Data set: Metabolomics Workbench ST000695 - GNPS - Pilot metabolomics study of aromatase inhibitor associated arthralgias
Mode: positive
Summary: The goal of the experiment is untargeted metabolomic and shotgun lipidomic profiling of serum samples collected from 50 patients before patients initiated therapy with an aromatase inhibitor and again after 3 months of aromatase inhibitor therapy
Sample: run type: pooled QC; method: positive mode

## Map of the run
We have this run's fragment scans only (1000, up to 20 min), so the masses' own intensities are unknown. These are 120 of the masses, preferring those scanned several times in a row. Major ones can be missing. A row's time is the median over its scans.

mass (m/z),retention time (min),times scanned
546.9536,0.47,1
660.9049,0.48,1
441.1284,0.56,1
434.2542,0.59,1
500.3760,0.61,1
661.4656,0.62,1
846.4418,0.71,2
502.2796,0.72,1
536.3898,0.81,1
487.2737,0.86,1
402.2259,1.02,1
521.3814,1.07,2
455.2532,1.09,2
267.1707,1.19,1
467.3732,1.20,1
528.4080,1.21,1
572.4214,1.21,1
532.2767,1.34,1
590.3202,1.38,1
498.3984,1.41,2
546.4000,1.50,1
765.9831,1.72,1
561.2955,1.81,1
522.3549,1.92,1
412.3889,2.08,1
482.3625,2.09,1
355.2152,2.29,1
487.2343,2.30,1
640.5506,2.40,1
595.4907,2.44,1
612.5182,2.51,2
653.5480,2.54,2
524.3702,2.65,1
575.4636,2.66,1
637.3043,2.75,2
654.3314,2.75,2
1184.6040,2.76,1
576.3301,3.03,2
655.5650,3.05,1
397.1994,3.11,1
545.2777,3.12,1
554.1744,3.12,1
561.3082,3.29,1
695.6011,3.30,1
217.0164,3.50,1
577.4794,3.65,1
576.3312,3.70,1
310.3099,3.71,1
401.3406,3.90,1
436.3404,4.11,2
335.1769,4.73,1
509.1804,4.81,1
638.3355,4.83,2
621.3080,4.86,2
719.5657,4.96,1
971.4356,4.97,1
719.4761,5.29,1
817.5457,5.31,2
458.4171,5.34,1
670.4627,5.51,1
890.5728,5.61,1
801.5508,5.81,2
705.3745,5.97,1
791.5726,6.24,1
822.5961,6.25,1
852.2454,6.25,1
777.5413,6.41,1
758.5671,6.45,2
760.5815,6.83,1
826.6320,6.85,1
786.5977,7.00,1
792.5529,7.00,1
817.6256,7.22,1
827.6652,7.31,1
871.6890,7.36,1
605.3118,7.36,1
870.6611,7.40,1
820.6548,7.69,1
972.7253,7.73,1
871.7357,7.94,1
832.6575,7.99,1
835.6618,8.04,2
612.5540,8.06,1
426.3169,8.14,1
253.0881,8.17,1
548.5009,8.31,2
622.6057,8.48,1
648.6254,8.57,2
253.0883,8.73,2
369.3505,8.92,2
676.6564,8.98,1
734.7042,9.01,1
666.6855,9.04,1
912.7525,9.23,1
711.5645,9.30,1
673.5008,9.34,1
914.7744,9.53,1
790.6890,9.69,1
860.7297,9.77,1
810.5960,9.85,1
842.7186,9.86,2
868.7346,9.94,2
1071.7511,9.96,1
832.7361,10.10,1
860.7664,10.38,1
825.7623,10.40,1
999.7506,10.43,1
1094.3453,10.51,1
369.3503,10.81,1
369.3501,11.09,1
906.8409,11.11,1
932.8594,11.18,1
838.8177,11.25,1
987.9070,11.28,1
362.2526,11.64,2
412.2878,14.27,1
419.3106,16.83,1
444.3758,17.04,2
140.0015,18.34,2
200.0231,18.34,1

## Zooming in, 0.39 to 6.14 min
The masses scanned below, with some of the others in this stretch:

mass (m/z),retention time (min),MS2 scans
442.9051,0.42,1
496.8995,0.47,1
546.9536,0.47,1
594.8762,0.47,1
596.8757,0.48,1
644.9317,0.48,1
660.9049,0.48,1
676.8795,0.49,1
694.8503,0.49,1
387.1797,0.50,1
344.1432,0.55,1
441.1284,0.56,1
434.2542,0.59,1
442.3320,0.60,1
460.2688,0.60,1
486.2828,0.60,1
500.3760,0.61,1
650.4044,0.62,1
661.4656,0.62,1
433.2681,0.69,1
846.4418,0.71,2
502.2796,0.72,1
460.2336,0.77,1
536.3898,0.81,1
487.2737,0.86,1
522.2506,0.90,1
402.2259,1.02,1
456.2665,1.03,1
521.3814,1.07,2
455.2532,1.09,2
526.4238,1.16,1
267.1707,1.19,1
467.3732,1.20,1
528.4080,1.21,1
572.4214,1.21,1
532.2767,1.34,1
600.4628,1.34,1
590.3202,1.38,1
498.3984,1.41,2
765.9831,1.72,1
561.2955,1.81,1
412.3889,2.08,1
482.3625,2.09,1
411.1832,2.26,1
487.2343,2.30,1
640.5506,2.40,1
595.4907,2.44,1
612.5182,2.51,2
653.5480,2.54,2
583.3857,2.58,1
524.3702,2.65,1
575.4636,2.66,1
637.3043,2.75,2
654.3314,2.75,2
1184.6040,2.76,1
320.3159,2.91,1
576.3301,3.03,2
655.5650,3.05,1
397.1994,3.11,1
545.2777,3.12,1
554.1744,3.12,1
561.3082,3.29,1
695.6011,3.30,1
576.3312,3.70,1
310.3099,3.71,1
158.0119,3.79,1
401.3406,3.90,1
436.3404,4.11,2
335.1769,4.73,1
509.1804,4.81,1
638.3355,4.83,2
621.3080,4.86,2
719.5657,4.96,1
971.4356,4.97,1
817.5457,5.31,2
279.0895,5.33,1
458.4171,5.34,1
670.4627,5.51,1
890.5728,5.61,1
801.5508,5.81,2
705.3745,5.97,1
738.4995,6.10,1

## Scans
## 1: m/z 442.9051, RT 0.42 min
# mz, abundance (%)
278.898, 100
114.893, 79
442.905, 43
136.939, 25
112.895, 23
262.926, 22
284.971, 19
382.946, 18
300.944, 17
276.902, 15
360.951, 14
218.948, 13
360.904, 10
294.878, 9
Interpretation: Reads as inorganic or metal-containing ion.

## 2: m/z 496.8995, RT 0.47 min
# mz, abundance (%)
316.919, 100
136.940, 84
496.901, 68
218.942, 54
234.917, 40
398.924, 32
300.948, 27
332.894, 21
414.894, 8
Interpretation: Reads as inorganic or metal-containing ion.

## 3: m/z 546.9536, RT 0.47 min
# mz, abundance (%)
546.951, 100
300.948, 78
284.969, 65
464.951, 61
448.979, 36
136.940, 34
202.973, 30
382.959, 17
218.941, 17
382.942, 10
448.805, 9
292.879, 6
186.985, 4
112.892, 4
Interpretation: Reads as inorganic or metal-containing ion.

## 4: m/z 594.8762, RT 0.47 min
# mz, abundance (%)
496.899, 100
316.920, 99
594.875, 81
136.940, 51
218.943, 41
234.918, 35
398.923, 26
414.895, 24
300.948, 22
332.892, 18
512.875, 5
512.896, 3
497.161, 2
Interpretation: Reads as inorganic or metal-containing ion.

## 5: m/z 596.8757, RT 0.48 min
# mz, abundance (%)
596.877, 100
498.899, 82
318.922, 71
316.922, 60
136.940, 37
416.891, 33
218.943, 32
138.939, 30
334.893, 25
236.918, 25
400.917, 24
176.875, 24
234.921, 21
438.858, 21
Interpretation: Reads as inorganic or metal-containing ion.

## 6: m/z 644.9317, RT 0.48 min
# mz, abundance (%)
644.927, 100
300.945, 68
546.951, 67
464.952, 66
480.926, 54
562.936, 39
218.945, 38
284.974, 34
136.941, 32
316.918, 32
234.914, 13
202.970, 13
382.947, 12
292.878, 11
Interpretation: Reads as inorganic or metal-containing ion.

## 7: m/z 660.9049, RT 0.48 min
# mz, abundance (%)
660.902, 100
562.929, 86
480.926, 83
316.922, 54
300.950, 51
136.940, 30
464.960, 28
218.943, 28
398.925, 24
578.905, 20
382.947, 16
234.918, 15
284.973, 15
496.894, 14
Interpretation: Reads as inorganic or metal-containing ion.

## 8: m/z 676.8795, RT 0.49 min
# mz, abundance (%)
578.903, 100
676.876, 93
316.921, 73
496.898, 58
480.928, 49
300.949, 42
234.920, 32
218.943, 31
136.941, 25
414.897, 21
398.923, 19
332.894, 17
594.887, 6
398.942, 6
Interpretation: Reads as inorganic or metal-containing ion.

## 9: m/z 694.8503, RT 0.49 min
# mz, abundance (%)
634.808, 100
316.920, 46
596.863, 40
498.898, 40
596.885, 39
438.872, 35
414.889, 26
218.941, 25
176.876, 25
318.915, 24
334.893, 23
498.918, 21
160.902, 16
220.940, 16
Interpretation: Reads as inorganic or metal-containing ion. This scan alone may not settle the call.

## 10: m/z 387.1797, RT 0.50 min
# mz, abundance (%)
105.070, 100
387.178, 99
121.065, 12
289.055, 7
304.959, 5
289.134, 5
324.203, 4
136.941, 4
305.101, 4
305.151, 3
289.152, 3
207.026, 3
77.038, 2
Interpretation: Best ion formula, uncertain: C22H27O6+.
Annotated peaks:
105.070 C8H9+
121.065 C8H9O+
305.101 C16H17O6+ (C6H10 lost)
387.178 C22H27O6+ precursor
Structure candidates for C22H26O6 [M+H]+, most likely first:
Cc1ccc(C2OC3COC(c4ccc(C)cc4)OC3C(C(O)CO)O2)cc1, p=48%
other, p=52%

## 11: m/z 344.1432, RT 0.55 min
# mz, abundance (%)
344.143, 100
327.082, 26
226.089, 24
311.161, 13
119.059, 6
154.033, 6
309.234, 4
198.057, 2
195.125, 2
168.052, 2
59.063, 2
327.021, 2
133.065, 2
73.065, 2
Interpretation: The ion is C18H22N3O2S+.

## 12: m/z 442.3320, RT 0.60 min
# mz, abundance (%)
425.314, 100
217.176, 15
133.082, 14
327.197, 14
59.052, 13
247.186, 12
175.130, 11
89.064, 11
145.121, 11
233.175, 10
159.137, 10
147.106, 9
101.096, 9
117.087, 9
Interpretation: Best ion formula, uncertain: C21H48NO8+. This scan alone may not settle the call.
Annotated peaks:
101.096 C6H13O+
145.121 C8H17O2+
159.137 C9H19O2+
233.175 C12H25O4+
425.314 C21H45O8+ (NH3 lost)

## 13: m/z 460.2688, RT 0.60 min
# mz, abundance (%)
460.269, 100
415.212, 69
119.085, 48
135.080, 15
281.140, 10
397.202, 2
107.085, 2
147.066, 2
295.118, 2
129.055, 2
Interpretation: Best ion formula, uncertain: C26H38NO6+.
Annotated peaks:
119.085 C9H11+
135.080 C9H11O+
281.140 C15H21O5+ (C11H17NO lost)
415.212 C24H31O6+ (C2H7N lost)
460.269 C26H38NO6+ precursor

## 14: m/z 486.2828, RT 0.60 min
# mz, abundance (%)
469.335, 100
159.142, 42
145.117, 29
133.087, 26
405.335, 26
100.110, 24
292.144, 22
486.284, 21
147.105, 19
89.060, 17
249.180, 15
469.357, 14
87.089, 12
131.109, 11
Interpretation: Best ion formula, uncertain: C28H40NO6+. The call may need more than this one scan.

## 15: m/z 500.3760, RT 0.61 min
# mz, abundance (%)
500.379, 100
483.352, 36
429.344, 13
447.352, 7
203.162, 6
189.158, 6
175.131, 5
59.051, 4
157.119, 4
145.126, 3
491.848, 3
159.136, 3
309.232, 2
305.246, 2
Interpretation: Best ion formula, uncertain: C24H54NO9+. This scan alone may not settle the call.
Annotated peaks:
483.352 C24H51O9+ (NH3 lost)
500.379 C24H54NO9+ precursor

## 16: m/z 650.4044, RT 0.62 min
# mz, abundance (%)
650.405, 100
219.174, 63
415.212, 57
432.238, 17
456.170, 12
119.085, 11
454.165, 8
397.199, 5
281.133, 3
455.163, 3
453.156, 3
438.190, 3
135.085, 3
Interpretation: Low-mass fragments fit 119.085 C9H11+. Tentative formulas, best first: C39H56NO7+ 0.14.

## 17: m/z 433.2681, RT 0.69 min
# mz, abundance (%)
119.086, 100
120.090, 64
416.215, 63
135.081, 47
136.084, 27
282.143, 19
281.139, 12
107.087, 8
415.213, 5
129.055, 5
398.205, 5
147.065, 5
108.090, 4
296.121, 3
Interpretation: Low-mass fragments fit 135.081 C9H11O+, 119.086 C9H11+, 107.087 C8H11+.

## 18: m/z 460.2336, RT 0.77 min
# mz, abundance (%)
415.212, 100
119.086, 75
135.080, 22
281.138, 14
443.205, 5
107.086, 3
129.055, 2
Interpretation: Low-mass fragments fit 119.086 C9H11+. Tentative formulas, best first: C25H34NO7+ 0.24.

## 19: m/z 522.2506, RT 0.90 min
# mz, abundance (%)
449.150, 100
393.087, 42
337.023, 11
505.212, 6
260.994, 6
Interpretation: Tentative formulas, best first: C27H40NO7S+ 0.14.

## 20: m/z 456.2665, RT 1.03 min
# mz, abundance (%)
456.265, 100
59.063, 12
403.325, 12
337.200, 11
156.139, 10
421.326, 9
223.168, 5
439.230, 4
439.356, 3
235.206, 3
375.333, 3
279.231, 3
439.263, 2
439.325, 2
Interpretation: Low-mass fragments fit 156.139 C9H18NO+.

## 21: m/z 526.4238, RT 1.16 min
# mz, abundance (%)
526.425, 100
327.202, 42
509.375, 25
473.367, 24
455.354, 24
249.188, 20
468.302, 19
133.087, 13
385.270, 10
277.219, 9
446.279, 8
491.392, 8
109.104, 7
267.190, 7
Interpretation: Losses from the precursor: H2O + NH3 to 491.392.

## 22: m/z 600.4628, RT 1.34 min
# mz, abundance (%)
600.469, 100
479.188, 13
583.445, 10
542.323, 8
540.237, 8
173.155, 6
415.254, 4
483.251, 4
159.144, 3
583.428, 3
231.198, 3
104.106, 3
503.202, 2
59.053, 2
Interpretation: Low-mass fragments fit 173.155 C10H21O2+, 104.106 C5H14NO+. Possible markers: 104.106 (choline).

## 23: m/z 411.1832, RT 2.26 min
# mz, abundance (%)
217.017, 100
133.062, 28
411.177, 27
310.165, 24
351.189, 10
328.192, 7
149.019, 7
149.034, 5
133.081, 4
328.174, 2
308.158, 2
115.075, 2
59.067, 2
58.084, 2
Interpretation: Tentative formulas, best first: C22H27N4O2S+ 0.46.

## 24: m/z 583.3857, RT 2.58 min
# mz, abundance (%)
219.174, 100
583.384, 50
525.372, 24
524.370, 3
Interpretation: Best ion formula, uncertain: C33H51N4O5+.
Annotated peaks:
219.174 C15H23O+
525.372 C32H49N2O4+ (CH2N2O lost)
583.384 C33H51N4O5+ precursor
Structure candidates for C33H47N3O5 [M+NH4]+, most likely first:
CC(C)(C)c1cc(Cn2c(=O)[nH]c(=O)n(Cc3cc(C(C)(C)C)c(O)c(C(C)(C)C)c3)c2=O)cc(C(C)(C)C)c1O, p=46%
other, p=54%

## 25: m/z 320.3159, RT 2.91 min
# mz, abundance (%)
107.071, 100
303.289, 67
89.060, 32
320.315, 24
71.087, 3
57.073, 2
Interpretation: Tentatively 2-(2-tetradecoxyethoxy)ethanol, CCCCCCCCCCCCCCOCCOCCO or a related isomer (C18H38O3, [M+NH4]+).
Annotated peaks:
107.071 C4H11O3+
303.289 C18H39O3+ (NH3 lost)
320.315 C18H42NO3+ precursor

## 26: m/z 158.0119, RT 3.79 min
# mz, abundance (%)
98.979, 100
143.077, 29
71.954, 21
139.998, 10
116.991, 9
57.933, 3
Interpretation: Reads as inorganic or metal-containing ion.

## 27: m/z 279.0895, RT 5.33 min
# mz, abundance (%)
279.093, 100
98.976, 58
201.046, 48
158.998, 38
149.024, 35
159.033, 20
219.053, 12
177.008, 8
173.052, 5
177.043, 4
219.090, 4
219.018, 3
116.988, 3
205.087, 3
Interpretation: Reads as metal adduct ion.

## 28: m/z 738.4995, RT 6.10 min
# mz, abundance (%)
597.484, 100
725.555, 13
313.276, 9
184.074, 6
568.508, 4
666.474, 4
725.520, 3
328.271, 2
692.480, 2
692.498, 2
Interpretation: The ion is C41H73NO8P+.

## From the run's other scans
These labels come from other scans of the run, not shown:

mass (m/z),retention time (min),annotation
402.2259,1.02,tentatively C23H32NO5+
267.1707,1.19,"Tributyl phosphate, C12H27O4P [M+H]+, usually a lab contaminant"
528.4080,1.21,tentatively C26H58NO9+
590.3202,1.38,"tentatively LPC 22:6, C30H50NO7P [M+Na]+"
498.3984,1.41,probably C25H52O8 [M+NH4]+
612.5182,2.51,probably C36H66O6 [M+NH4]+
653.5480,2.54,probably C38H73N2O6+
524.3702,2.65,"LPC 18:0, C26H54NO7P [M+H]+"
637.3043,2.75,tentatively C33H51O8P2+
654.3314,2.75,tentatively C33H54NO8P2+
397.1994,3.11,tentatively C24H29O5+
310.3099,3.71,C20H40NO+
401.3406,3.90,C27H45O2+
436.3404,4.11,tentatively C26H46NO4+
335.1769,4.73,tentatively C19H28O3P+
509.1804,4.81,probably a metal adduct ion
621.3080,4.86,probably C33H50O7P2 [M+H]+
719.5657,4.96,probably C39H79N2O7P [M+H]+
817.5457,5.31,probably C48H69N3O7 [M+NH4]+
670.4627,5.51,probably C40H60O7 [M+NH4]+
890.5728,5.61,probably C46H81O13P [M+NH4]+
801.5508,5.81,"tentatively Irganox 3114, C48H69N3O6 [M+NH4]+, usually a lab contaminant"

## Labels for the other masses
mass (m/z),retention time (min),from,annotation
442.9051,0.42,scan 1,probably an inorganic or metal-containing ion
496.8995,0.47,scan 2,probably an inorganic or metal-containing ion
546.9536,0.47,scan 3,probably an inorganic or metal-containing ion
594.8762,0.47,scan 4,probably an inorganic or metal-containing ion
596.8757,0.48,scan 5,probably an inorganic or metal-containing ion
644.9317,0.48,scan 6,probably an inorganic or metal-containing ion
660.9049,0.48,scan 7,probably an inorganic or metal-containing ion
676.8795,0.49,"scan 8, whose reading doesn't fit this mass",unlabelled
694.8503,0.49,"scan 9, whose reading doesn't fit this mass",unlabelled
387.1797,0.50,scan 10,tentatively C22H27O6+
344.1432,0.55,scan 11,probably C18H22N3O2S+
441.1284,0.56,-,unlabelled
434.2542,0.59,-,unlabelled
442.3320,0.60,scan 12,tentatively C21H48NO8+
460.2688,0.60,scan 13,tentatively C26H38NO6+
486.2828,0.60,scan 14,tentatively C28H40NO6+
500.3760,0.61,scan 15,tentatively C24H54NO9+
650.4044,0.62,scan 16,unlabelled
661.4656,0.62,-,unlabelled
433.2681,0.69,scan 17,unlabelled
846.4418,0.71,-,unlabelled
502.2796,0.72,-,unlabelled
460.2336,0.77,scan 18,unlabelled
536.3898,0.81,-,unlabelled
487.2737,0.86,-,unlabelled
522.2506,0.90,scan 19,unlabelled
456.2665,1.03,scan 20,unlabelled
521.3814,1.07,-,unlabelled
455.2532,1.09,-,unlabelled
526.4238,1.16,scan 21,unlabelled
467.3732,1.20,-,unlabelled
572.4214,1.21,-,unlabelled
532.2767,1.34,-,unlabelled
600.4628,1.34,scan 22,unlabelled
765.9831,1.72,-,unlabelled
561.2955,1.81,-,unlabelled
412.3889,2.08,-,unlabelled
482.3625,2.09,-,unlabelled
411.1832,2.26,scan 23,unlabelled
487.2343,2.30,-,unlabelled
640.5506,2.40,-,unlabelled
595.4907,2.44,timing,probably [M+H]+ of the molecule that gives 612.5182 (C36H66O6)
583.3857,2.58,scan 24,tentatively C33H51N4O5+
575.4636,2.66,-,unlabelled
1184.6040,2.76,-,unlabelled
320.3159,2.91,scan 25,"tentatively 2-(2-tetradecoxyethoxy)ethanol or an isomer, C18H38O3 [M+NH4]+, usually a lab contaminant"
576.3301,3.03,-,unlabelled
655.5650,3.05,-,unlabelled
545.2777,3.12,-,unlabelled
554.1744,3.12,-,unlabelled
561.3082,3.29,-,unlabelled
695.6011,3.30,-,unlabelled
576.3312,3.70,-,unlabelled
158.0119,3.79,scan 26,probably an inorganic or metal-containing ion
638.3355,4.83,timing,probably [M+NH4]+ of the molecule that gives 621.3080 (C33H50O7P2)
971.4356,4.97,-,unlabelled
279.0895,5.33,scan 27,probably a metal adduct ion
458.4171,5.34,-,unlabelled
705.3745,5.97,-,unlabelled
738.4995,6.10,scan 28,probably C41H73NO8P+

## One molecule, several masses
- At 2.51 min, 2 masses probably come from one molecule, C36H66O6: 612.5182 [M+NH4]+ and 595.4907 [M+H]+.
- At 4.86 min, 2 masses probably come from one molecule, C33H50O7P2: 621.3080 [M+H]+ and 638.3355 [M+NH4]+.